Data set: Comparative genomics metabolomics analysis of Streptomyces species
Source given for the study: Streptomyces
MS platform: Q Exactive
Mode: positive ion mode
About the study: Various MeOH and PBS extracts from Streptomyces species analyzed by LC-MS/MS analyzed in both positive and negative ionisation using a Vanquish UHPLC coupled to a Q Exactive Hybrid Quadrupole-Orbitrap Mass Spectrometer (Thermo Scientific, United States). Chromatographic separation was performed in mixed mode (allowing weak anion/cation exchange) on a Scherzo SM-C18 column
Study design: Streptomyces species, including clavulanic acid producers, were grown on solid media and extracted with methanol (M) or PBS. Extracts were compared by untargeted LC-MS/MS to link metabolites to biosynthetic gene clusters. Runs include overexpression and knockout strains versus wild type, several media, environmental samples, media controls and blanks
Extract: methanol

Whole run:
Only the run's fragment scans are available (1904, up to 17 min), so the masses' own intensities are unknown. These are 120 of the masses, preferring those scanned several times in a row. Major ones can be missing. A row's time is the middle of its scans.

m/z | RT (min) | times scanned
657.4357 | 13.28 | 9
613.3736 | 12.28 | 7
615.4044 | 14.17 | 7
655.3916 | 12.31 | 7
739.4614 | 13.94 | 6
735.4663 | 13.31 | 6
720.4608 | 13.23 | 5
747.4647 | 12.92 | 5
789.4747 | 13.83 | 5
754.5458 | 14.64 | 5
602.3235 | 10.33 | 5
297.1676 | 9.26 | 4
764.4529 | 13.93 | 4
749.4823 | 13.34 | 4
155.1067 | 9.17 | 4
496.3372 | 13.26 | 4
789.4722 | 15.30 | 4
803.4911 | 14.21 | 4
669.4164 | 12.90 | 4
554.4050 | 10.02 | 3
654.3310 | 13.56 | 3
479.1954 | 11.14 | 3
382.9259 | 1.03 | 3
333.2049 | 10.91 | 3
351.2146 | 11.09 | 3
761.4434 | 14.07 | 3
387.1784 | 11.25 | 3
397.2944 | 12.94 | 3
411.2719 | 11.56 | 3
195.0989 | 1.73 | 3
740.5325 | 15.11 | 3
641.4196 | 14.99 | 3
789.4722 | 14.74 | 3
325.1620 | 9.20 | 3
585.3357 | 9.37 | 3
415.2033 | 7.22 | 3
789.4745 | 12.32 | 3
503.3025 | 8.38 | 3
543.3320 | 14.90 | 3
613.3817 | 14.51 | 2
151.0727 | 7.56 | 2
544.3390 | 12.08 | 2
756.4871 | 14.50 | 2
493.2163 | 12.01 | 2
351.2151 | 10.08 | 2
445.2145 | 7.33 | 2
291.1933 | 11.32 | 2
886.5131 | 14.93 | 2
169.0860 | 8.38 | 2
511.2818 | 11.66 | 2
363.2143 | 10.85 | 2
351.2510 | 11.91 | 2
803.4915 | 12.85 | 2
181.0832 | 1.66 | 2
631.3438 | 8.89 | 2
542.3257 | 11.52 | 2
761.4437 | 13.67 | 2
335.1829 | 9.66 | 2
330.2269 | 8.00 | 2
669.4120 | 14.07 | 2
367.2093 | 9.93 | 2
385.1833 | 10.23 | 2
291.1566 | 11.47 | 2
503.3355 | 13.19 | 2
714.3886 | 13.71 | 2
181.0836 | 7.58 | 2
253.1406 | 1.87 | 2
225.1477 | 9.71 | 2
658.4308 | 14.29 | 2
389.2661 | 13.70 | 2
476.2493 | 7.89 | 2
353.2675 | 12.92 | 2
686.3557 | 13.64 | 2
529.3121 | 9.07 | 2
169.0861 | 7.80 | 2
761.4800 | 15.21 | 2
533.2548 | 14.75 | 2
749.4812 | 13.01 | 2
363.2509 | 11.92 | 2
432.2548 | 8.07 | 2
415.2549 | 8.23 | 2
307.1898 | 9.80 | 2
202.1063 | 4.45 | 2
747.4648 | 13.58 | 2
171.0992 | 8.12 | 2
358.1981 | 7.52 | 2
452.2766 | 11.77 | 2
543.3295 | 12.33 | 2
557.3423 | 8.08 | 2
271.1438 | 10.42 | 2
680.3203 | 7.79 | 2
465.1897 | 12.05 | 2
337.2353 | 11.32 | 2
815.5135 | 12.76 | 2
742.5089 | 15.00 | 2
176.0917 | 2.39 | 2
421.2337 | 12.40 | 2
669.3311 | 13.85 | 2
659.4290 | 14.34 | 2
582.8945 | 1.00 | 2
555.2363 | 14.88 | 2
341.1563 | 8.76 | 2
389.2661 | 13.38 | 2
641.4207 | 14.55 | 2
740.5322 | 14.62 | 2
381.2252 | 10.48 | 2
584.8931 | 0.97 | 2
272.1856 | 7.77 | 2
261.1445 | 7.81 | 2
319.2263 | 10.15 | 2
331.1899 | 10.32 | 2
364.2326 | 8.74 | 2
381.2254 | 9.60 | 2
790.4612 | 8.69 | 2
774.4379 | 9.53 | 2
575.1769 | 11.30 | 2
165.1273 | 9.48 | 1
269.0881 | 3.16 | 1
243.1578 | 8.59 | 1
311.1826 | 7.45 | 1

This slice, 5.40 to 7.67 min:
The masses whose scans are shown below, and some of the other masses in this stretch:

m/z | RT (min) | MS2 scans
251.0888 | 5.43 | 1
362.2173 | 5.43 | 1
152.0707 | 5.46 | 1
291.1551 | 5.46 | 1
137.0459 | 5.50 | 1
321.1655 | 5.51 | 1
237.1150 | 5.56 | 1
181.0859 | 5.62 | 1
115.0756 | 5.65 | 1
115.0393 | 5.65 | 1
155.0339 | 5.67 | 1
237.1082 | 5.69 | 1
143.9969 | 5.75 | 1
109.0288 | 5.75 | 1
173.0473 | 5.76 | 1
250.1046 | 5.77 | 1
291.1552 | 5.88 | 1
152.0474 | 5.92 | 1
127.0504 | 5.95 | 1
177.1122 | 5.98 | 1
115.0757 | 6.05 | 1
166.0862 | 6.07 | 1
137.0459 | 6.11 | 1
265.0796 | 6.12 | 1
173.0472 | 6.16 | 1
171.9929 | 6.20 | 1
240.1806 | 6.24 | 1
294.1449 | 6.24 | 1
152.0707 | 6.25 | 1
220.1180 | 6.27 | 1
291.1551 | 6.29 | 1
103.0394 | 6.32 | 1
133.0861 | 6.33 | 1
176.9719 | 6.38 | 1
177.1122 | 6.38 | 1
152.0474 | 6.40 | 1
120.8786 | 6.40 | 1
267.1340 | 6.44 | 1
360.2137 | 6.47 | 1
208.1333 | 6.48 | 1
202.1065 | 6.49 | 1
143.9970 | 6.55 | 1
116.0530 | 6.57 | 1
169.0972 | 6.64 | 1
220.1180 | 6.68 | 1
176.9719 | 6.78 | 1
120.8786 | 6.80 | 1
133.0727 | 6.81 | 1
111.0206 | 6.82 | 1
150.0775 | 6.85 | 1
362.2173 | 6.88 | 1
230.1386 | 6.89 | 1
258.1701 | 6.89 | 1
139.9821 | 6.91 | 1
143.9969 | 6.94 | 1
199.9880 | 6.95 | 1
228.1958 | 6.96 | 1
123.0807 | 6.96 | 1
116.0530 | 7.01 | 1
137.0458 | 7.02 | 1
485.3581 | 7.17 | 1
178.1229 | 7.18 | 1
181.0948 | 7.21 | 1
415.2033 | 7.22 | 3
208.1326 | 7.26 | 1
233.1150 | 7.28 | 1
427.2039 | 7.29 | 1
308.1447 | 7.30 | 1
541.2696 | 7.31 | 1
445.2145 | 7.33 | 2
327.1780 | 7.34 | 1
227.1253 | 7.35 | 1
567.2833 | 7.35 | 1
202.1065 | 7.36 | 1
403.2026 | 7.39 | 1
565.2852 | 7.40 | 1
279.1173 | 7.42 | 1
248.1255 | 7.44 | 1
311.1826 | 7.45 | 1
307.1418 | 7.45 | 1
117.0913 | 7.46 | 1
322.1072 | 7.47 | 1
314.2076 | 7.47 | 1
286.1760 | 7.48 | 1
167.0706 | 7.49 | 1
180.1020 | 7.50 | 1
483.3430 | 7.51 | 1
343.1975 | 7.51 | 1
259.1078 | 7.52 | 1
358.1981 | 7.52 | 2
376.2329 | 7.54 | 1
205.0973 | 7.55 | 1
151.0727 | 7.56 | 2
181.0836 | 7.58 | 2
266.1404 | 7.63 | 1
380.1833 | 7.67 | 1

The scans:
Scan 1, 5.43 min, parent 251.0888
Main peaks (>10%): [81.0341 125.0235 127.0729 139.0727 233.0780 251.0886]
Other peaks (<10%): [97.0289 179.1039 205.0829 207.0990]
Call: Ion formula probably C9H11N6O3+. Estimated probability 0.51.

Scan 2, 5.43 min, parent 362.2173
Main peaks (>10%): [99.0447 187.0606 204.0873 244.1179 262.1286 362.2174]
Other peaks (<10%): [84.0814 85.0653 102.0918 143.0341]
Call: Ion formula probably C17H32NO7+. Estimated probability 0.89.

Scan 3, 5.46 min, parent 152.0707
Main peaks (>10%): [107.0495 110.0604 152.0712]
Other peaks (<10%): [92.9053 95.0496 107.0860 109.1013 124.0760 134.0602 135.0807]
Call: The ion is C8H10NO2+. A better scan would help confirm this. Estimated probability 0.95.

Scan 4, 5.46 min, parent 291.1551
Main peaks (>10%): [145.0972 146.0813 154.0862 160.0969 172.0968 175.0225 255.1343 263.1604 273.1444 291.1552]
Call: The ion is C12H23N2O6+. Estimated probability 0.99.

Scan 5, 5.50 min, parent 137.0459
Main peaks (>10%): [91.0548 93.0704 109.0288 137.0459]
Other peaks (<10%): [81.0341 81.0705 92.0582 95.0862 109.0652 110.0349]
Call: Likely formula C5H4N4O ([M+H]+, ion C5H5N4O+).

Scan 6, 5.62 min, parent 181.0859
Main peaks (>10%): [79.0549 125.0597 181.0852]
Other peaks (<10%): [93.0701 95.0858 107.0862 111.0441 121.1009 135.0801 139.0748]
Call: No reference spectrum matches. No confident formula. Mass differences fit C2H2O to 139.0748, CH2O2 to 135.0801, C2H2O3 to 107.0862, C3H2O3 to 95.0858. Small ions: 125.0597 C7H9O2+, 107.0862 C8H11+, 95.0858 C7H11+, 93.0701 C7H9+, 79.0549 C6H7+.

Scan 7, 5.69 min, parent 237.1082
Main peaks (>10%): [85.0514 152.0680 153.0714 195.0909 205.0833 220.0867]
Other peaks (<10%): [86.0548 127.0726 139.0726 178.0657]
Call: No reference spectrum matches. No confident formula. Mass differences fit CH4O to 205.0833.

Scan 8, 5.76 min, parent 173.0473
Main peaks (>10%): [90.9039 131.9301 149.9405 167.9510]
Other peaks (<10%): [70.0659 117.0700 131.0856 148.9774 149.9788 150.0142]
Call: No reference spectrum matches. No confident formula.

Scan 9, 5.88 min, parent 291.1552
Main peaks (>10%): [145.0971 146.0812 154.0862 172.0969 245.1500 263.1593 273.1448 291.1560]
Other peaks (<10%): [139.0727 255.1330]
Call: The ion is C12H23N2O6+. Estimated probability 0.99.

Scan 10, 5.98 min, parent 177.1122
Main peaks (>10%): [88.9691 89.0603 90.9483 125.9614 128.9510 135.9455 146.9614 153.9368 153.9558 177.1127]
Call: The ion is C8H17O4+. Much of the strong signal is not assigned to this ion.

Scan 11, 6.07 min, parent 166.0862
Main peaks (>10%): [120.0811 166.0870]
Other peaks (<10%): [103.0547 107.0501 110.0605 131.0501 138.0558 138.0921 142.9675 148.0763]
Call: The ion is C9H12NO2+. Estimated probability 1.00.

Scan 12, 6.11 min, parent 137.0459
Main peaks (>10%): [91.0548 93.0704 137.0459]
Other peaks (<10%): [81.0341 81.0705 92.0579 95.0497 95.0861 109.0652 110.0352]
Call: Likely formula C5H4N4O ([M+H]+, ion C5H5N4O+).

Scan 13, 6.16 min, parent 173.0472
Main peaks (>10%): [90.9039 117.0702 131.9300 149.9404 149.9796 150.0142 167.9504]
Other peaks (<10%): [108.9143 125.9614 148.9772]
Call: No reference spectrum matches. No confident formula.

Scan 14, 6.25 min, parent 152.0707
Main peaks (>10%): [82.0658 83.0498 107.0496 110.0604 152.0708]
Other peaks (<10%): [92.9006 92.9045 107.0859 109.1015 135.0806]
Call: The ion is C8H10NO2+. Estimated probability 1.00.

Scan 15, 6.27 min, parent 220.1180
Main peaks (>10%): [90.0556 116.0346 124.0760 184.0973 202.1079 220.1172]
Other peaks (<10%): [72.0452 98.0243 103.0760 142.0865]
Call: [M+H]+ of pantothenic acid (C9H17NO5); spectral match. O=C(O)CCNC(=O)C(O)C(C)(C)CO. Class: Organic oxygen compounds > Organooxygen compounds.

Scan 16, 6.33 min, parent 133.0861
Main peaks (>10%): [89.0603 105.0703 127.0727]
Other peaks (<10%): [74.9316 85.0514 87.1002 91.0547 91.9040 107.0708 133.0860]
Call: The ion is C6H13O3+. Estimated probability 1.00.
Ranked candidates: Paraldehyde, CC1OC(C)OC(C)O1 as [M+H]+, p=0.43; Triethylene glycol, OCCOCCOCCO as [M+H-H2O]+, p=0.18; 9-Crown-3, C1COCCOCCO1 as [M+H]+, p=0.07; other, p=0.32

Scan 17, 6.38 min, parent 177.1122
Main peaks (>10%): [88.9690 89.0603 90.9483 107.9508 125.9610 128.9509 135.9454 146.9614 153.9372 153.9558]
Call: Reads as inorganic or metal-containing ion. Estimated probability 0.80.

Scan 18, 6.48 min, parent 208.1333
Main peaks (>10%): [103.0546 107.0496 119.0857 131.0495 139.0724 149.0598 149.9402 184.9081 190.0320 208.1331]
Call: The ion is C12H18NO2+. Estimated probability 1.00.

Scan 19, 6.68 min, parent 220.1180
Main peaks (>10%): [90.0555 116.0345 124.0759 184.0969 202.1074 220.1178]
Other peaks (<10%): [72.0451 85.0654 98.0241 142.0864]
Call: [M+H]+, C9H17NO5, CC(C)(CO)C(O)C(=O)NCCC(=O)O, pantothenic acid [level 2] Stereochemistry is not determined. Compound class: Organic oxygen compounds / Organooxygen compounds.

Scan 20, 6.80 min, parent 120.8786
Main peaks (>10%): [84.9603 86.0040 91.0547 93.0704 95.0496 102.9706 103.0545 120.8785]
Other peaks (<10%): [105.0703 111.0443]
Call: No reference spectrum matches. No confident formula.

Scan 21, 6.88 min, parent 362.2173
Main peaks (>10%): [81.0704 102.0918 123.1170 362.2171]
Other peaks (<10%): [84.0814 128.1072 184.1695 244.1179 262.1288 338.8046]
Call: The ion is best explained as C17H32NO7+.

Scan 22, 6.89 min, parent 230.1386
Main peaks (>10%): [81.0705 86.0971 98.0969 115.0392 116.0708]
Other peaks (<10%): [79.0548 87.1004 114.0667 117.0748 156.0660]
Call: The ion is C11H20NO4+. Estimated probability 0.99.

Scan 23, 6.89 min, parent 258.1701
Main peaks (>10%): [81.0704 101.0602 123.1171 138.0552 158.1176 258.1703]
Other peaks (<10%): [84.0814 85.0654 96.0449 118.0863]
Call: The ion is C13H24NO4+. Estimated probability 0.94.

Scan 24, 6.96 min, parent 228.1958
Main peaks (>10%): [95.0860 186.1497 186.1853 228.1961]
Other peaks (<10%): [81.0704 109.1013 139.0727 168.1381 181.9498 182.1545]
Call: Likely formula C13H25NO2 ([M+H]+, ion C13H26NO2+). Estimated probability 0.88.
Ranked candidates for C13H25NO2 [M+H]+: N-(9-methyl-8-oxodecyl)acetamide, CC(=O)NCCCCCCCC(=O)C(C)C, p=0.14; N-(10-oxoundecyl)acetamide, CC(=O)CCCCCCCCCNC(C)=O, p=0.13; CCCC(O)CC1CCCC(CC(C)=O)N1, p=0.12; N-(8-oxoundecyl)acetamide, CCCC(=O)CCCCCCCNC(C)=O, p=0.04; other, p=0.57

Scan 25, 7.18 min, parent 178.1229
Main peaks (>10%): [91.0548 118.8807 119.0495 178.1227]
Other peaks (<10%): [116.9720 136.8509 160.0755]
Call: The ion is C11H16NO+. Estimated probability 0.99.
Ranked candidates for C11H16NO [M]+: (2-formylphenyl)methyl-trimethylazanium, C[N+](C)(C)Cc1ccccc1C=O, p=0.20; (4-formylphenyl)methyl-trimethylazanium, C[N+](C)(C)Cc1ccc(C=O)cc1, p=0.20; trimethyl-(2-oxo-1-phenylethyl)azanium, C[N+](C)(C)C(C=O)c1ccccc1, p=0.05; trimethyl(phenacyl)azanium, C[N+](C)(C)CC(=O)c1ccccc1, p=0.05; other, p=0.50

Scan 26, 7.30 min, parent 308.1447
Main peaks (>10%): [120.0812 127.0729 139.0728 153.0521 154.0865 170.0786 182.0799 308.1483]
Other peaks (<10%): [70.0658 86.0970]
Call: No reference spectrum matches. No confident formula. Small ions: 154.0865 C8H12NO2+, 120.0812 C8H10N+, 86.0970 C5H12N+, 70.0658 C4H8N+. Often a marker: 120.0812 (phenylalanine immonium); isomers are possible.

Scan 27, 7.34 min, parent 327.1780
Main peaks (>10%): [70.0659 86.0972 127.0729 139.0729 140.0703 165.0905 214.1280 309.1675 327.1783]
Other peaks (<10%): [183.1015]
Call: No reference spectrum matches. No confident formula. Mass differences fit H2O to 309.1675. Small ions: 86.0972 C5H12N+.

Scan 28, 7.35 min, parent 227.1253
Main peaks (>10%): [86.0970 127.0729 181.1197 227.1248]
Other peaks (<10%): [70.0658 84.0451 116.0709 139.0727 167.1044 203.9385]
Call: Likely formula C8H14N6O2 ([M+H]+, ion C8H15N6O2+). Estimated probability 0.93. Likely class: Carboxylic acids and derivatives.
Ranked candidates for C8H14N6O2 [M+H]+: CC(C)C(Nc1nc(N)nc(N)n1)C(=O)O (in silico), p=0.06; CCCC(Nc1nc(N)nc(N)n1)C(=O)O (in silico), p=0.04; other, p=0.90

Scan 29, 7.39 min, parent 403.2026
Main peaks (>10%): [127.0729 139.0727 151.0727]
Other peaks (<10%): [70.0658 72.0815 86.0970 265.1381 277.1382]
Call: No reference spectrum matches. No confident formula. Small ions: 86.0970 C5H12N+, 72.0815 C4H10N+.

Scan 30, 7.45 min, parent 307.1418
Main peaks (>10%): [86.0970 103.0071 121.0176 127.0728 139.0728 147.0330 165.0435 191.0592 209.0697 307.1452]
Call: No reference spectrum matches. No confident formula. Small ions: 86.0970 C5H12N+.

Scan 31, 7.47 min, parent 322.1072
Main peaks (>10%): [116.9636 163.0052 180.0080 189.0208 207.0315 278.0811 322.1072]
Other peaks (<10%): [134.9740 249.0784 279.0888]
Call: Reads as iron adduct ion (FeC12H26O6+). Estimated probability 0.79.

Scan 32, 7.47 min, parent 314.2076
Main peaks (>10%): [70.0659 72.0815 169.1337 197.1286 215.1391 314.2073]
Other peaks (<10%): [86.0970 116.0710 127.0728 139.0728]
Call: Likely formula C15H27N3O4 ([M+H]+, ion C15H28N3O4+). Estimated probability 0.99. Likely class: Carboxylic acids and derivatives.
Ranked candidates for C15H27N3O4 [M+H]+: Val-Pro-Val, CC(C)C(N)C(=O)N1CCCC1C(=O)NC(C(=O)O)C(C)C, p=0.22; Pro-Val-Val, CC(C)C(NC(=O)C(NC(=O)C1CCCN1)C(C)C)C(=O)O, p=0.08; Val-Val-Pro, CC(C)C(N)C(=O)NC(C(=O)N1CCCC1C(=O)O)C(C)C, p=0.06; other, p=0.64

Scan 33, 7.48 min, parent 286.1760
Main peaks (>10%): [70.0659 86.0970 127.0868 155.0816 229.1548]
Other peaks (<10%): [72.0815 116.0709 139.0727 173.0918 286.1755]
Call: Likely formula C13H23N3O4 ([M+H]+, ion C13H24N3O4+). Estimated probability 0.99.
Ranked candidates for C13H23N3O4 [M+H]+: Gly-Pro-Ile, CCC(C)C(NC(=O)C1CCCN1C(=O)CN)C(=O)O, p=0.16; Gly-Pro-Leu, CC(C)CC(NC(=O)C1CCCN1C(=O)CN)C(=O)O, p=0.10; other, p=0.74

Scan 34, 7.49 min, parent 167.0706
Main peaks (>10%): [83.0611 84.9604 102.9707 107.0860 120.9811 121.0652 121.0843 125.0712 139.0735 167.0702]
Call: Ion formula probably C9H11O3+. Much of the strong signal is not assigned to this ion.

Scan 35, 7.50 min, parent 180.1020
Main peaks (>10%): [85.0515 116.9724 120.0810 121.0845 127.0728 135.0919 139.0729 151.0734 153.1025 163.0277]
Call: The ion is C10H14NO2+. Much of the strong signal is not assigned to this ion.

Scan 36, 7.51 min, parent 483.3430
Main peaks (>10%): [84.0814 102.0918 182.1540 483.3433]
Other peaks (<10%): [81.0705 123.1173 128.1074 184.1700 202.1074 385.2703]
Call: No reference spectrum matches. Formula candidates: C26H47N2O6+ 0.71. Small ions: 128.1074 C7H14NO+, 123.1173 C9H15+, 102.0918 C5H12NO+, 84.0814 C5H10N+, 81.0705 C6H9+.

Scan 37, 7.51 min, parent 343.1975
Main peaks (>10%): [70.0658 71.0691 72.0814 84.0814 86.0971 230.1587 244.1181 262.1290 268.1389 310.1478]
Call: Ion formula probably C15H27N4O5+. Estimated probability 0.57.
Ranked candidates for C15H26N4O5 [M+H]+: CCC(C)C(NC(=O)CNC(=O)C1CCCN1)C(=O)NCC(=O)O (in silico), p=0.05; Leu-Asn-Pro, CC(C)CC(N)C(=O)NC(CC(N)=O)C(=O)N1CCCC1C(=O)O, p=0.05; other, p=0.90

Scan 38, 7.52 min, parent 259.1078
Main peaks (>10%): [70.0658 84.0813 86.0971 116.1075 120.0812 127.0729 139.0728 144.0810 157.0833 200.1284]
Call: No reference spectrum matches. No confident formula. Small ions: 120.0812 C8H10N+, 116.1075 C6H14NO+, 86.0971 C5H12N+, 84.0813 C5H10N+, 70.0658 C4H8N+. Often a marker: 120.0812 (phenylalanine immonium), 86.0971 (leucine or isoleucine immonium), 84.0813 (lysine or pipecolate immonium); isomers are possible.

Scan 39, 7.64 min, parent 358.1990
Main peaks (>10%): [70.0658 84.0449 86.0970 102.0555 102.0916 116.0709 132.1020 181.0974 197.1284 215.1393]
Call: Likely formula C16H27N3O6 ([M+H]+, ion C16H28N3O6+). Estimated probability 0.96. Likely class: Carboxylic acids and derivatives.
Ranked candidates for C16H27N3O6 [M+H]+: Glu-Leu-Pro, CC(C)CC(NC(=O)C(N)CCC(=O)O)C(=O)N1CCCC1C(=O)O, p=0.09; Ile-Glu-Pro, CCC(C)C(N)C(=O)NC(CCC(=O)O)C(=O)N1CCCC1C(=O)O, p=0.05; Leu-Glu-Pro, CC(C)CC(N)C(=O)NC(CCC(=O)O)C(=O)N1CCCC1C(=O)O, p=0.04; Glu-Ile-Pro, CCC(C)C(NC(=O)C(N)CCC(=O)O)C(=O)N1CCCC1C(=O)O, p=0.03; other, p=0.79

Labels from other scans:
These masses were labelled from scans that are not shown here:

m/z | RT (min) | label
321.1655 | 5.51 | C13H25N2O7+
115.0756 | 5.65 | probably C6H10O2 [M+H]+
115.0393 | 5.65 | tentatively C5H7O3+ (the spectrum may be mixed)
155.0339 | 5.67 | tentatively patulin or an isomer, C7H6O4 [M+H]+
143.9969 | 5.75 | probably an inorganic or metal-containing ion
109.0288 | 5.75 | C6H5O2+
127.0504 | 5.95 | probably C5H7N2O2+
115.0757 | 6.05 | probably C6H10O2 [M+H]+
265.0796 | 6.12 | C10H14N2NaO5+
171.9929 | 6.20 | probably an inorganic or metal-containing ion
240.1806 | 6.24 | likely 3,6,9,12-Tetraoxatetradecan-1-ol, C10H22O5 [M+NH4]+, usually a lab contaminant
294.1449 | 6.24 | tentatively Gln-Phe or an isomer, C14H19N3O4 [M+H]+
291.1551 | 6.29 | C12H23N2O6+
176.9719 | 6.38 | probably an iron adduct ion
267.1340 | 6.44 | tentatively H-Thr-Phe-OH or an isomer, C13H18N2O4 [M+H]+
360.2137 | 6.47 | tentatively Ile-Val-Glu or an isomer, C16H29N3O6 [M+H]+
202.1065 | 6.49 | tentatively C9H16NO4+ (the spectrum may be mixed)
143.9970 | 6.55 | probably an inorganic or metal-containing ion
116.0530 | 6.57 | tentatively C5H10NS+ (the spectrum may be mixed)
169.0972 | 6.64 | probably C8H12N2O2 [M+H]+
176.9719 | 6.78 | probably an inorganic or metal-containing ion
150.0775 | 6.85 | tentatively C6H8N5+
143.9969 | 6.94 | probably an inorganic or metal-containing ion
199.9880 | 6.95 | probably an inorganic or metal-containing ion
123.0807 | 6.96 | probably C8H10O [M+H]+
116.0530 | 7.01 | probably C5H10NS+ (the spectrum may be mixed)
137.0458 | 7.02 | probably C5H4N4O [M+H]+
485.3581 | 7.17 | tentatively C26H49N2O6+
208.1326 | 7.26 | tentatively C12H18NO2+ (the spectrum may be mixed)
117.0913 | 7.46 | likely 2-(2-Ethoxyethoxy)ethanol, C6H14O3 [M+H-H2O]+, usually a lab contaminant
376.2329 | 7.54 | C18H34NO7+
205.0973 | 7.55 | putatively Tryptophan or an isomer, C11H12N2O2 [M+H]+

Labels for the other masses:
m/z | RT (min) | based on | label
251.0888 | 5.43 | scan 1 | tentatively C9H11N6O3+
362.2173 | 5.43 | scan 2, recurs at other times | tentatively C17H32NO7+ (perhaps background, or a peak's tail)
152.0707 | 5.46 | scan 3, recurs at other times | probably C8H10NO2+ (perhaps background, or a peak's tail)
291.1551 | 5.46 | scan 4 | C12H23N2O6+
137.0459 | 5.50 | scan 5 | probably C5H4N4O [M+H]+
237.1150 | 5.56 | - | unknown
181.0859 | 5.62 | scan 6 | unknown
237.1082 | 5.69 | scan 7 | unknown
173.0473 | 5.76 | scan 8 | unknown
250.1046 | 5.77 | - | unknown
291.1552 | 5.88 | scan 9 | C12H23N2O6+
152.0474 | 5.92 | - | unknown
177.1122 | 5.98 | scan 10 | probably C8H17O4+ (the spectrum may be mixed)
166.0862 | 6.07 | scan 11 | C9H12NO2+
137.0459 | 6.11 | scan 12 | probably C5H4N4O [M+H]+
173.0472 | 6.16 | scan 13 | unknown
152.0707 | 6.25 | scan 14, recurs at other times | C8H10NO2+ (perhaps background, or a peak's tail)
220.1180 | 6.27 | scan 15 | putatively pantothenic acid, C9H17NO5 [M+H]+
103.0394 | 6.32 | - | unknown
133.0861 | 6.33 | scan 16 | C6H13O3+
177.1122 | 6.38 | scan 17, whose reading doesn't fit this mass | unknown
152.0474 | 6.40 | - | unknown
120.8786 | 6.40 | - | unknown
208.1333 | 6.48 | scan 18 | C12H18NO2+
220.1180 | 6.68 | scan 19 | putatively pantothenic acid, C9H17NO5 [M+H]+
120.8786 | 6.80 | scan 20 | unknown
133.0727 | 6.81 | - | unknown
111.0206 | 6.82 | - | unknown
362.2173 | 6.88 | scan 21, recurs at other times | C17H32NO7+ (perhaps background, or a peak's tail)
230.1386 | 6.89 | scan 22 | C11H20NO4+
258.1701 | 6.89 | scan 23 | C13H24NO4+
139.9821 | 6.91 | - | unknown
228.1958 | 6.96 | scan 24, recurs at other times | probably C13H25NO2 [M+H]+ (perhaps background, or a peak's tail)
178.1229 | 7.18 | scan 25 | C11H16NO+
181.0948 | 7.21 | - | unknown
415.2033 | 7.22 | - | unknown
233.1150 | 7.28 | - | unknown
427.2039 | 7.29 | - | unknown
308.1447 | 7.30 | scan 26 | unknown
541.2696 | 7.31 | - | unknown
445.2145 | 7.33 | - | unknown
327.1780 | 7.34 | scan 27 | unknown
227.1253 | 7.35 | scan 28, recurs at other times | probably C8H14N6O2 [M+H]+ (perhaps background, or a peak's tail)
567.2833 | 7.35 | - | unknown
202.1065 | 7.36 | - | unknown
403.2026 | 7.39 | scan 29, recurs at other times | unknown (perhaps background, or a peak's tail)
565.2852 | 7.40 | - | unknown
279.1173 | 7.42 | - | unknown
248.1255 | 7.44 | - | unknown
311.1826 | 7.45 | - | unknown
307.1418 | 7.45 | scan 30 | unknown
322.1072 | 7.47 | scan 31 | probably an iron adduct ion
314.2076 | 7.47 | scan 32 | probably C15H27N3O4 [M+H]+
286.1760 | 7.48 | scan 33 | probably C13H23N3O4 [M+H]+
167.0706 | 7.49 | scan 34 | tentatively C9H11O3+ (the spectrum may be mixed)
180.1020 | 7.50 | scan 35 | probably C10H14NO2+ (the spectrum may be mixed)
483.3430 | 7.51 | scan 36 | unknown
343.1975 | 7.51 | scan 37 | tentatively C15H27N4O5+
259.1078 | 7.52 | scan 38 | unknown
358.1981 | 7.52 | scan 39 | probably C16H27N3O6 [M+H]+
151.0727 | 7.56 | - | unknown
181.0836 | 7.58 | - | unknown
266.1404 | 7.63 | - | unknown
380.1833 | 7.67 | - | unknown